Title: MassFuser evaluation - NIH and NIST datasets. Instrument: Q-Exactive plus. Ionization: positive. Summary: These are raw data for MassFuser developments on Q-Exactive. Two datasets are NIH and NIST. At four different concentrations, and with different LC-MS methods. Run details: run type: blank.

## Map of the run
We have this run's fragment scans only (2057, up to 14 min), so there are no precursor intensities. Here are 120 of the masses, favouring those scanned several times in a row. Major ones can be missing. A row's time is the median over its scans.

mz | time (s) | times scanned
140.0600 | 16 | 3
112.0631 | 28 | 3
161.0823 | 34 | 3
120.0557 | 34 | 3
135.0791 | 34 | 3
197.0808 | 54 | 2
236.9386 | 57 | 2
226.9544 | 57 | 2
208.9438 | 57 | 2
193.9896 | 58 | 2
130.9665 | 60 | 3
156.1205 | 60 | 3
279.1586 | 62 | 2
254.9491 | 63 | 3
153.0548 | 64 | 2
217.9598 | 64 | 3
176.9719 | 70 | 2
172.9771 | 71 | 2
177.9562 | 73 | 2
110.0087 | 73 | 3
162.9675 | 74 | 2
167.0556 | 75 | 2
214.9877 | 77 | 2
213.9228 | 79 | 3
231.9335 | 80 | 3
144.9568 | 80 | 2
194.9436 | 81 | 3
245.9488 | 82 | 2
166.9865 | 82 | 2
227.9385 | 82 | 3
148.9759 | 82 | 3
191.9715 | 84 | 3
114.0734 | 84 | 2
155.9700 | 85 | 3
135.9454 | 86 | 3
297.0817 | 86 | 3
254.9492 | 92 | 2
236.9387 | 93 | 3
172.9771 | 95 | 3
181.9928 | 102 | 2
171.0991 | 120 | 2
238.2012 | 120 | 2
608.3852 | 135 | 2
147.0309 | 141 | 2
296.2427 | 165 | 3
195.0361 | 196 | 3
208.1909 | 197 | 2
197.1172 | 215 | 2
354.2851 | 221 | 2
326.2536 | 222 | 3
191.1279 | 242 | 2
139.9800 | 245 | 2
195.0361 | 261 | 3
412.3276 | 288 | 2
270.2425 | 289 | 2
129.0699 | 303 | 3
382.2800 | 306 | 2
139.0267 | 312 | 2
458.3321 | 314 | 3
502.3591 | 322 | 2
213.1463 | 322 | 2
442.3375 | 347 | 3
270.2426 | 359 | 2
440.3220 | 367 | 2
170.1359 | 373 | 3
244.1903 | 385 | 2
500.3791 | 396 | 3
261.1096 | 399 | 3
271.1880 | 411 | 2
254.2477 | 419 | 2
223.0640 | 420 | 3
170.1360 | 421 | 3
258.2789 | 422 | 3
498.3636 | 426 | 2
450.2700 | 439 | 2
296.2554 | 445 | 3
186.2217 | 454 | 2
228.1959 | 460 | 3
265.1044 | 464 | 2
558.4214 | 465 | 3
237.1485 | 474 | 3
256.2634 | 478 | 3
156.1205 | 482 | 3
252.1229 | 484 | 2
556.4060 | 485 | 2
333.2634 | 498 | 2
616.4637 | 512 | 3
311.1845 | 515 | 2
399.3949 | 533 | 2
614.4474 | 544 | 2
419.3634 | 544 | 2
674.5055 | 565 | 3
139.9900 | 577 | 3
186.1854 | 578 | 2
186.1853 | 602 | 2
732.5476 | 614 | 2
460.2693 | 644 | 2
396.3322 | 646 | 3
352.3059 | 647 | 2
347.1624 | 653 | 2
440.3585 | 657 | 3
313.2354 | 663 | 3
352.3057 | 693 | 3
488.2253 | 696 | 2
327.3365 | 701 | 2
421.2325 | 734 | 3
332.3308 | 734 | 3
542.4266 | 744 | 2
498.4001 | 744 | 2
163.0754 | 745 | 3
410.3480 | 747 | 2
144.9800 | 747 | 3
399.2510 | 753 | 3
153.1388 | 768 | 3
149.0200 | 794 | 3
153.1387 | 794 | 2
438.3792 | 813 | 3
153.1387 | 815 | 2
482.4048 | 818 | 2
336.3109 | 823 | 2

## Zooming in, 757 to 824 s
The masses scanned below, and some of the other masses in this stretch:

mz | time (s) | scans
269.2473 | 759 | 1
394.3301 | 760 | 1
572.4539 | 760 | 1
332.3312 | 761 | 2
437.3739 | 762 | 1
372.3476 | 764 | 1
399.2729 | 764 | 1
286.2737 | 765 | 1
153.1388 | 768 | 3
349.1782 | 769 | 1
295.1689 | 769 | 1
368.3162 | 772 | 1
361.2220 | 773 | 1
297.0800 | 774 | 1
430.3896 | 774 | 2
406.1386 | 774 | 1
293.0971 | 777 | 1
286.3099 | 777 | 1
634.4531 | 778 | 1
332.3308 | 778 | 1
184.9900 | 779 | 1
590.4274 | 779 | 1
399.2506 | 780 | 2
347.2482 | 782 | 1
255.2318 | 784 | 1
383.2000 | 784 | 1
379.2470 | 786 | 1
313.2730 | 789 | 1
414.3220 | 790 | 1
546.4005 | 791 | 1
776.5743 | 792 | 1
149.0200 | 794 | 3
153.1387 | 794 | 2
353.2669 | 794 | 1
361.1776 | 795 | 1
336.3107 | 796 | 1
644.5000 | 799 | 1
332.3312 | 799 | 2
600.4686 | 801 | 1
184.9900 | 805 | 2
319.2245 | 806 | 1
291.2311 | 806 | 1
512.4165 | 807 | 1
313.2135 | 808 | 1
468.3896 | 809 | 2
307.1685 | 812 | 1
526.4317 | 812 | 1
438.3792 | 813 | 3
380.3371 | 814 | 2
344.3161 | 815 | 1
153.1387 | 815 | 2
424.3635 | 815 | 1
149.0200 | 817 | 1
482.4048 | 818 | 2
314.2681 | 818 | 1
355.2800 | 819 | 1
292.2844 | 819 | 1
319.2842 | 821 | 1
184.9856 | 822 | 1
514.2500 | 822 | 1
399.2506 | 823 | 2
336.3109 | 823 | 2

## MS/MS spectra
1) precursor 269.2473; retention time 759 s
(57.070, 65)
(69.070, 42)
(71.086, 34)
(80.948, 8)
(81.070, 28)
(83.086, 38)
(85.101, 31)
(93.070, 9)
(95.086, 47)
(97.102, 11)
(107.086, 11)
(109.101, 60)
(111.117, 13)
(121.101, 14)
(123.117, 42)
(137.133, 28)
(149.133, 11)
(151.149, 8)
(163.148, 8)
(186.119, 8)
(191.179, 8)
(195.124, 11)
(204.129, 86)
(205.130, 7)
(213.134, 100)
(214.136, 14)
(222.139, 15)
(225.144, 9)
Ion formula C17H33O2+; adduct and structure open.
Peak formulas, by exact mass: 57.070 C4H9+; 69.070 C5H9+; 71.086 C5H11+ (loss of C12H22O2); 81.070 C6H9+ (loss of C11H24O2); 83.086 C6H11+ (loss of C11H22O2); 85.101 C6H13+ (loss of C11H20O2); 93.070 C7H9+; 95.086 C7H11+ (loss of C10H22O2); 97.102 C7H13+ (loss of C10H20O2); 107.086 C8H11+; 109.101 C8H13+ (loss of C9H20O2); 111.117 C8H15+ (loss of C9H18O2); 121.101 C9H13+; 123.117 C9H15+ (loss of C8H18O2); 137.133 C10H17+ (loss of C7H16O2); 151.149 C11H19+ (loss of C6H14O2); 191.179 C14H23+

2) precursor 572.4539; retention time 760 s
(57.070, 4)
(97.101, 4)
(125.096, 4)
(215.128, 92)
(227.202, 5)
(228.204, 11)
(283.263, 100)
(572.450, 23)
Best ion formula, uncertain: C32H62NO7+.
Ranked candidates for C32H62NO7 [M]+: 0.14 CCCCCCCCCCCCCCCC(=O)OCC[N+](C)(CCO)CCOC(=O)CCCCCCCC(=O)O (in silico); 0.86 not listed
Peak formulas, by exact mass: 57.070 C4H9+; 97.101 C7H13+; 125.096 C8H13O+; 215.128 C11H19O4+; 227.202 C14H27O2+; 283.263 C18H35O2+; 572.450 C32H62NO7+ (precursor)

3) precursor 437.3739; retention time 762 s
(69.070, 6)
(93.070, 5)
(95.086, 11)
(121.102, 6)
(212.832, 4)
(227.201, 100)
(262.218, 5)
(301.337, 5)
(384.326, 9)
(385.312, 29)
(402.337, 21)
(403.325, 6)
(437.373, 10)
Best ion formula, uncertain: C26H49N2O3+.
Peak formulas, by exact mass: 69.070 C5H9+; 93.070 C7H9+; 95.086 C7H11+; 121.102 C9H13+; 227.201 C14H27O2+; 262.218 C17H28NO+ (loss of C9H21NO2); 384.326 C26H42NO+ (loss of 2 H2O + NH3); 402.337 C26H44NO2+ (loss of H2O + NH3); 437.373 C26H49N2O3+ (precursor)

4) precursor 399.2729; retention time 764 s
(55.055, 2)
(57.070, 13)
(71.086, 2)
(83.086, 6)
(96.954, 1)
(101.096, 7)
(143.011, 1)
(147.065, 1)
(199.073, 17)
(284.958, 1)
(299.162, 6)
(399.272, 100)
Formula: undetermined. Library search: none.

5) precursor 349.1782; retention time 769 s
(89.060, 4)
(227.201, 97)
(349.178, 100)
Ranked ion formulas (unconfirmed): C16H30O6P+ 0.40; C18H30KO4+ 0.12. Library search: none.

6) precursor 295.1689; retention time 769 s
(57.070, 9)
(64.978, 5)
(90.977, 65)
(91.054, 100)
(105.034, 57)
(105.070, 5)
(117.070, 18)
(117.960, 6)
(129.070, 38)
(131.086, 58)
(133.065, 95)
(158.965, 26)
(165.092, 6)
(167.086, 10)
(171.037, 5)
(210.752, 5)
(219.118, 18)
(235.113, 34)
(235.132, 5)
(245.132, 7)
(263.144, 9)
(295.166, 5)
Ion C20H23O2+, likely [M+H]+ of C20H22O2; structure open.
Peak formulas, by exact mass: 57.070 C4H9+; 91.054 C7H7+; 105.034 C7H5O+ (loss of C13H18O); 105.070 C8H9+ (loss of C12H14O2); 117.070 C9H9+ (loss of C11H14O2); 129.070 C10H9+ (loss of C10H14O2); 131.086 C10H11+ (loss of C10H12O2); 133.065 C9H9O+ (loss of C11H14O); 165.092 C10H13O2+ (loss of C10H10); 167.086 C13H11+ (loss of C7H12O2); 219.118 C17H15+ (loss of C3H8O2); 235.113 C17H15O+ (loss of C3H8O); 245.132 C19H17+; 263.144 C19H19O+ (loss of CH4O); 295.166 C20H23O2+ (precursor)

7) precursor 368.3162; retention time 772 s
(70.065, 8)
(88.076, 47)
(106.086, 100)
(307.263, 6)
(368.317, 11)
Likely the lipid FA 18:2 amide of diethanolamine (C22H41NO3, [M+H]+).
Peak formulas, by exact mass: 70.065 C4H8N+; 88.076 C4H10NO+; 106.086 C4H12NO2+; 307.263 C20H35O2+ (loss of C2H7NO); 368.317 C22H42NO3+ (precursor)

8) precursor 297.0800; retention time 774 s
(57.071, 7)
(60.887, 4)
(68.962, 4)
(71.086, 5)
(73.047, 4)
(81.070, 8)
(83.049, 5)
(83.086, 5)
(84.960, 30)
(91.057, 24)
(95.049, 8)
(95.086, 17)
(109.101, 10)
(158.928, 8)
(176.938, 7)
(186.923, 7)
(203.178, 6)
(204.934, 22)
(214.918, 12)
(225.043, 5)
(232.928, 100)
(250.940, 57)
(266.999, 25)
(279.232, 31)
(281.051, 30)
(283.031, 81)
Likely iron adduct ion: FeC10H25O4S+.

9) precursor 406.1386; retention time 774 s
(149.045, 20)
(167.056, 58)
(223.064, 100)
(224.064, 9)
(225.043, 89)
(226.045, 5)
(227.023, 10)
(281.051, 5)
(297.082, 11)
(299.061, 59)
Likely siloxane background ion.

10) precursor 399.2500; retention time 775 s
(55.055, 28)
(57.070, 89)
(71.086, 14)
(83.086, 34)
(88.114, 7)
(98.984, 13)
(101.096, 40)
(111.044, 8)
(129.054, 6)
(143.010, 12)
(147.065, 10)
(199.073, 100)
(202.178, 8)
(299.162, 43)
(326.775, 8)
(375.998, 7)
Likely Tri(butoxyethyl)phosphate, CCCCOCCOP(=O)(OCCOCCCC)OCCOCCCC (C18H39O7P, [M+H]+).
Ranked candidates for C18H39O7P [M+H]+: 0.82 Tri(butoxyethyl)phosphate, CCCCOCCOP(=O)(OCCOCCCC)OCCOCCCC; 0.18 not listed
Peak formulas, by exact mass: 55.055 C4H7+; 57.070 C4H9+ (piece *CCCC); 71.086 C5H11+; 83.086 C6H11+; 98.984 H4O4P+; 101.096 C6H13O+ (piece *CCOCCCC); 111.044 C6H7O2+; 129.054 C6H9O3+; 143.010 C2H8O5P+; 147.065 C6H11O4+; 199.073 C6H16O5P+; 299.162 C12H28O6P+ (piece *OP(=O)(OCCOCCCC)OCCOCCCC)

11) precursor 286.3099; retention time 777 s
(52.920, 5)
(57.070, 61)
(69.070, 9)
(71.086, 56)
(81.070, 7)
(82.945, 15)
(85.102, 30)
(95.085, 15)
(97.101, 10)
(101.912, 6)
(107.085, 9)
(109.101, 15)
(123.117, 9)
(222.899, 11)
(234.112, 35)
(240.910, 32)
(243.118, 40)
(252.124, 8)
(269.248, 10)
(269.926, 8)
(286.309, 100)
Best ion formula, uncertain: C18H40NO+.
Peak formulas, by exact mass: 57.070 C4H9+; 69.070 C5H9+; 71.086 C5H11+; 81.070 C6H9+; 85.102 C6H13+; 95.085 C7H11+; 97.101 C7H13+; 109.101 C8H13+; 123.117 C9H15+; 286.309 C18H40NO+ (precursor)

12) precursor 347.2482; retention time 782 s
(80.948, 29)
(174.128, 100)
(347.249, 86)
The ion at 174.128 would be the monomer if this is a proton-bound dimer. Ranked ion formulas (unconfirmed): C24H31N2+ 0.23. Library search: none.

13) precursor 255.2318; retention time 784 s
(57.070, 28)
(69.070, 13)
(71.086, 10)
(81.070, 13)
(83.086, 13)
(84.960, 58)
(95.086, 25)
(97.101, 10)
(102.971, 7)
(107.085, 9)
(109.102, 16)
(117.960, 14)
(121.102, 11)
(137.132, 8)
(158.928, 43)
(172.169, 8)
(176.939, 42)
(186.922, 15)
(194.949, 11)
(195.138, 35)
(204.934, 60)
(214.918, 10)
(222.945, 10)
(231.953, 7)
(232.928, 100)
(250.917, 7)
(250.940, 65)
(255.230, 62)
Formula: undetermined. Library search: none.

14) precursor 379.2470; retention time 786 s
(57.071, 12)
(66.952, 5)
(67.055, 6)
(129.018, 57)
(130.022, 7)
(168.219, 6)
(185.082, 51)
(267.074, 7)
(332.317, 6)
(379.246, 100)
Best ion formula, uncertain: C22H35O5+.
Peak formulas, by exact mass: 57.071 C4H9+; 67.055 C5H7+; 129.018 C5H5O4+; 185.082 C9H13O4+ (loss of C13H22O); 379.246 C22H35O5+ (precursor)

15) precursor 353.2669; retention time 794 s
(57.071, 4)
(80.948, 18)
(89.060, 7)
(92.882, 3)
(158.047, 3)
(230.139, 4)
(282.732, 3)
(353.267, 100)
Formula: undetermined. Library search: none.

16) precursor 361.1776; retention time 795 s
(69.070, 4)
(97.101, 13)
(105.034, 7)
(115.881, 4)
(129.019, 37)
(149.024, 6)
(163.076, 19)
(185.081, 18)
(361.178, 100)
Ranked ion formulas (unconfirmed): C17H30O6P+ 0.72. The first would be C17H29O6P as [M+H]+. Assuming C17H30O6P+: assigned product ions: 163.076 C10H11O2+, 149.024 C8H5O3+, 105.034 C7H5O+, 97.101 C7H13+, 69.070 C5H9+. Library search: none.

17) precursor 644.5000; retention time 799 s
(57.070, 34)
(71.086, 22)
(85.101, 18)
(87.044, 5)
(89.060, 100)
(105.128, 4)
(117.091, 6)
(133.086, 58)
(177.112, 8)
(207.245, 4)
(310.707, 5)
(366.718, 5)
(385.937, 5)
Formula: undetermined. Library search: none.

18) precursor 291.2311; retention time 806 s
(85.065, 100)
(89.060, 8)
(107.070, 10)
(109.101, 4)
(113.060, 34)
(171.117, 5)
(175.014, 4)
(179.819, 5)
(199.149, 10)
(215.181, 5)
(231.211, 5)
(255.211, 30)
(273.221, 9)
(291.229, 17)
Ion C19H31O2+, likely [M+H]+ of C19H30O2; structure open.
Peak formulas, by exact mass: 85.065 C5H9O+; 109.101 C8H13+ (loss of C11H18O2); 113.060 C6H9O2+ (loss of C13H22); 231.211 C17H27+ (loss of C2H4O2); 255.211 C19H27+ (loss of 2 H2O); 273.221 C19H29O+ (loss of H2O); 291.229 C19H31O2+ (precursor)

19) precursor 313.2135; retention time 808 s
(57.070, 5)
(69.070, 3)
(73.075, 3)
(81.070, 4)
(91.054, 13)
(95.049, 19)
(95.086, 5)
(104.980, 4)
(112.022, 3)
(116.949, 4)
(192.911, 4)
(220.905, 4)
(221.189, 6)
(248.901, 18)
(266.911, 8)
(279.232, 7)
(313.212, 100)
Comes out with scan 18, and together they fit one molecule, C19H30O2, as [M+H]+ there and [M+Na]+ here. That would make the ion C19H30NaO2+.
Ranked candidates for C19H30O2 [M+Na]+: 0.21 androst-5-en-3beta,17beta-diol, CC12CCC(O)CC1=CCC1C2CCC2(C)C(O)CCC12; 0.05 4-dodecylbenzoic acid, CCCCCCCCCCCCc1ccc(C(=O)O)cc1; 0.74 not listed
Peak formulas, by exact mass: 57.070 C4H9+; 69.070 C5H9+; 81.070 C6H9+; 91.054 C7H7+; 95.049 C6H7O+; 95.086 C7H11+; 221.189 C15H25O+ (loss of C4H5NaO); 313.212 C19H30NaO2+ (precursor)

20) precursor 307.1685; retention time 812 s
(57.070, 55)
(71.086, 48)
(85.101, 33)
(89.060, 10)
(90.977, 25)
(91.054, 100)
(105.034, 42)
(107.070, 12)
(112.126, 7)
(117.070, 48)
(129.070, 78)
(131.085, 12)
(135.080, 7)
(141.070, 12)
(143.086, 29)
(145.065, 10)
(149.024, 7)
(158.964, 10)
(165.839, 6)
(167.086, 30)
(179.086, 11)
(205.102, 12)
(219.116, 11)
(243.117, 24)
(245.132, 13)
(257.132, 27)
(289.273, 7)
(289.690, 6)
Ion C21H23O2+, likely [M+H]+ of C21H22O2; structure open.
Peak formulas, by exact mass: 57.070 C4H9+; 71.086 C5H11+; 85.101 C6H13+; 91.054 C7H7+; 105.034 C7H5O+; 117.070 C9H9+ (loss of C12H14O2); 129.070 C10H9+ (loss of C11H14O2); 131.085 C10H11+ (loss of C11H12O2); 135.080 C9H11O+ (loss of C12H12O); 141.070 C11H9+ (loss of C10H14O2); 143.086 C11H11+ (loss of C10H12O2); 145.065 C10H9O+ (loss of C11H14O); 167.086 C13H11+ (loss of C8H12O2); 179.086 C14H11+ (loss of C7H12O2); 205.102 C16H13+ (loss of C5H10O2); 219.116 C17H15+ (loss of C4H8O2); 243.117 C19H15+; 245.132 C19H17+ (loss of C2H6O2); 257.132 C20H17+

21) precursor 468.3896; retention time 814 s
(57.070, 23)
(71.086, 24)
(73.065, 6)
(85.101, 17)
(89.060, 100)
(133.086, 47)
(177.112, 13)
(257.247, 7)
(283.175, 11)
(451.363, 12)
Tentatively Hexaethylene glycol monododecyl ether, CCCCCCCCCCCCOCCOCCOCCOCCOCCOCCO or a related isomer (C24H50O7, [M+NH4]+). Likely class: Organooxygen compounds.
Peak formulas, by exact mass: 57.070 C4H9+; 71.086 C5H11+; 73.065 C4H9O+; 85.101 C6H13+; 257.247 C16H33O2+; 283.175 C12H27O7+ (loss of C12H27N); 451.363 C24H51O7+ (loss of NH3)

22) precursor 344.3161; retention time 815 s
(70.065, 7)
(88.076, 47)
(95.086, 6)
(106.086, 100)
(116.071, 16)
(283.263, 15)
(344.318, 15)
Likely N,N-bis(2-hydroxyethyl)hexadecanamide, CCCCCCCCCCCCCCCC(=O)N(CCO)CCO or a close isomer (C20H41NO3, [M+H]+).
Peak formulas, by exact mass: 70.065 C4H8N+; 88.076 C4H10NO+; 95.086 C7H11+; 106.086 C4H12NO2+; 116.071 C5H10NO2+; 283.263 C18H35O2+ (loss of C2H7NO); 344.318 C20H42NO3+ (precursor)

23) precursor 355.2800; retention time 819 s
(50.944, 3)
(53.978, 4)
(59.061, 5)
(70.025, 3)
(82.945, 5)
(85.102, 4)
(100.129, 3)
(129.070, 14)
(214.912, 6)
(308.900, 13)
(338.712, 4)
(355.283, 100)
Formula: undetermined. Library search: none.

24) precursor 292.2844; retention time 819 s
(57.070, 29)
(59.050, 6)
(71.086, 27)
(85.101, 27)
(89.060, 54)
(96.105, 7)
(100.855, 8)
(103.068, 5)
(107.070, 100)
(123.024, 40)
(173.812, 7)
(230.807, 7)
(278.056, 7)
Likely 2-(2-dodecoxyethoxy)ethanol, CCCCCCCCCCCCOCCOCCO or a close isomer (C16H34O3, [M+NH4]+). Likely class: Organooxygen compounds.
Peak formulas, by exact mass: 57.070 C4H9+; 59.050 C3H7O+; 71.086 C5H11+; 85.101 C6H13+; 107.070 C4H11O3+ (loss of C12H27N)

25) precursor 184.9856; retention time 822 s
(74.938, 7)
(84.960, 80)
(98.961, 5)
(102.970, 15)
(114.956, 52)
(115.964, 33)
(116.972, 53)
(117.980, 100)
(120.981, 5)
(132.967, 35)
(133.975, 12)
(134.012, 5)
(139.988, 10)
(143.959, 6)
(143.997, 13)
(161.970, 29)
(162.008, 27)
Likely inorganic or metal-containing ion.

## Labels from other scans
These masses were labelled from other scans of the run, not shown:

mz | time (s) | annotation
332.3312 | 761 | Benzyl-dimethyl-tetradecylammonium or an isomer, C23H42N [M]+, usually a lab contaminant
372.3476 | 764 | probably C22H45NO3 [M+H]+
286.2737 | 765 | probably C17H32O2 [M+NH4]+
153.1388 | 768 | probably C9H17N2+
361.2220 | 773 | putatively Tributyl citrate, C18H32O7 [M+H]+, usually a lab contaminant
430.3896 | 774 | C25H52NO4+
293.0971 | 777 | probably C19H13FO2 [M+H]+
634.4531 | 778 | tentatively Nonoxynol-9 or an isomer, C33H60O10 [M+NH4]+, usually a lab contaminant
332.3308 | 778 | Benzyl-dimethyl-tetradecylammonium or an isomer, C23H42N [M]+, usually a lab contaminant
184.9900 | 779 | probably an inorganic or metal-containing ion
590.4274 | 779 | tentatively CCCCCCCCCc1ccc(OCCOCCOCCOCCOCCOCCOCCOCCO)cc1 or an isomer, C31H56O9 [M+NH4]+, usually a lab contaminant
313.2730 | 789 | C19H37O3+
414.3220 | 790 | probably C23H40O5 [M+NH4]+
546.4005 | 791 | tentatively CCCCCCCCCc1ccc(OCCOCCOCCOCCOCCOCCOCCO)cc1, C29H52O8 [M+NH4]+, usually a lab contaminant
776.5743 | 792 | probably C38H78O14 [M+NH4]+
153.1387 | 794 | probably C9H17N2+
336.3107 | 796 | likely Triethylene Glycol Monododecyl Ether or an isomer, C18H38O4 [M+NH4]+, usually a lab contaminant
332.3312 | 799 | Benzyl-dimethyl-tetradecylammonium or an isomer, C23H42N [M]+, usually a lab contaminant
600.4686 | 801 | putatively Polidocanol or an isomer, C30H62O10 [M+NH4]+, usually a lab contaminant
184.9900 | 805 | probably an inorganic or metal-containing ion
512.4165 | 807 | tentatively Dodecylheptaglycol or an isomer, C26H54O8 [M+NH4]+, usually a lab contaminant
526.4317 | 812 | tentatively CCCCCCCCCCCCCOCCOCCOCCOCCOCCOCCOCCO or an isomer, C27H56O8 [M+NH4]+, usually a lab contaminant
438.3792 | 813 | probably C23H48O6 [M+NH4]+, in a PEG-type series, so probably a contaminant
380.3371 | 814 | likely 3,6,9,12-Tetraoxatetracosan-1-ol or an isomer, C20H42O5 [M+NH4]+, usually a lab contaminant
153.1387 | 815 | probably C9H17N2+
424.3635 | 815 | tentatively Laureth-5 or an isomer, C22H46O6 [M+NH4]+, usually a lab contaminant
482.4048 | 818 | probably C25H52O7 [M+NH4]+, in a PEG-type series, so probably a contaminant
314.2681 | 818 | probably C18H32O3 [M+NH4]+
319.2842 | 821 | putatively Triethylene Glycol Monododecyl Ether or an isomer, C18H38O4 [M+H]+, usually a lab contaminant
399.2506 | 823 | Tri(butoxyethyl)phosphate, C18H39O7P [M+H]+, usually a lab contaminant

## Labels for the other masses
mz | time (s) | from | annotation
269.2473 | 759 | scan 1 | C17H33O2+
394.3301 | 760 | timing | probably [M+Na]+ of the molecule that gives 372.3476 (C22H45NO3)
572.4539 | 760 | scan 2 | tentatively C32H62NO7+
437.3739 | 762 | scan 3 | tentatively C26H49N2O3+
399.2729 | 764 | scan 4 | unknown
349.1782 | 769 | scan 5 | unknown
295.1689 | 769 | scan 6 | probably C20H22O2 [M+H]+
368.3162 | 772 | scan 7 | likely FA 18:2 amide of diethanolamine, C22H41NO3 [M+H]+, usually a lab contaminant
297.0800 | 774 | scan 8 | probably an iron adduct ion
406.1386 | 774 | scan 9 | probably a siloxane background ion
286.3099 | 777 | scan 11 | tentatively C18H40NO+
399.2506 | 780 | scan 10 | likely Tri(butoxyethyl)phosphate, C18H39O7P [M+H]+, usually a lab contaminant
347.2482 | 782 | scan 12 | unknown
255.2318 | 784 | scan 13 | unknown
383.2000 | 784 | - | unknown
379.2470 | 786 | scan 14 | tentatively C22H35O5+
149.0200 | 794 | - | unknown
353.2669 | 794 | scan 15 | unknown
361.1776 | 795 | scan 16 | unknown
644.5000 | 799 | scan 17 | unknown
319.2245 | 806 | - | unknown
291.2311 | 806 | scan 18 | probably C19H30O2 [M+H]+
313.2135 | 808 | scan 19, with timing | probably [M+Na]+ of the molecule that gives 291.2311 (C19H30O2)
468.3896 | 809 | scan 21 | tentatively Hexaethylene glycol monododecyl ether or an isomer, C24H50O7 [M+NH4]+, usually a lab contaminant
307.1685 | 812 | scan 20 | probably C21H22O2 [M+H]+
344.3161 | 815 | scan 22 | likely N,N-bis(2-hydroxyethyl)hexadecanamide or an isomer, C20H41NO3 [M+H]+, usually a lab contaminant
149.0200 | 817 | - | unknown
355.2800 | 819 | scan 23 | unknown
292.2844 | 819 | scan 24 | likely 2-(2-dodecoxyethoxy)ethanol or an isomer, C16H34O3 [M+NH4]+, usually a lab contaminant
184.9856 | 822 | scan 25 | probably an inorganic or metal-containing ion
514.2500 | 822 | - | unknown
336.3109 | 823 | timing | probably [M+NH4]+ of the molecule that gives 319.2842 (putatively Triethylene Glycol Monododecyl Ether or an isomer), usually a lab contaminant

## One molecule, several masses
- At 764 s, 2 masses probably come from one molecule, C22H45NO3: 372.3476 [M+H]+ and 394.3301 [M+Na]+.
- At 806 s, 2 masses probably come from one molecule, C19H30O2: 291.2311 [M+H]+ and 313.2135 [M+Na]+.
- At 821 s, 2 masses probably come from one molecule, putatively Triethylene Glycol Monododecyl Ether or an isomer (C18H38O4), usually a lab contaminant: 319.2842 [M+H]+ and 336.3109 [M+NH4]+.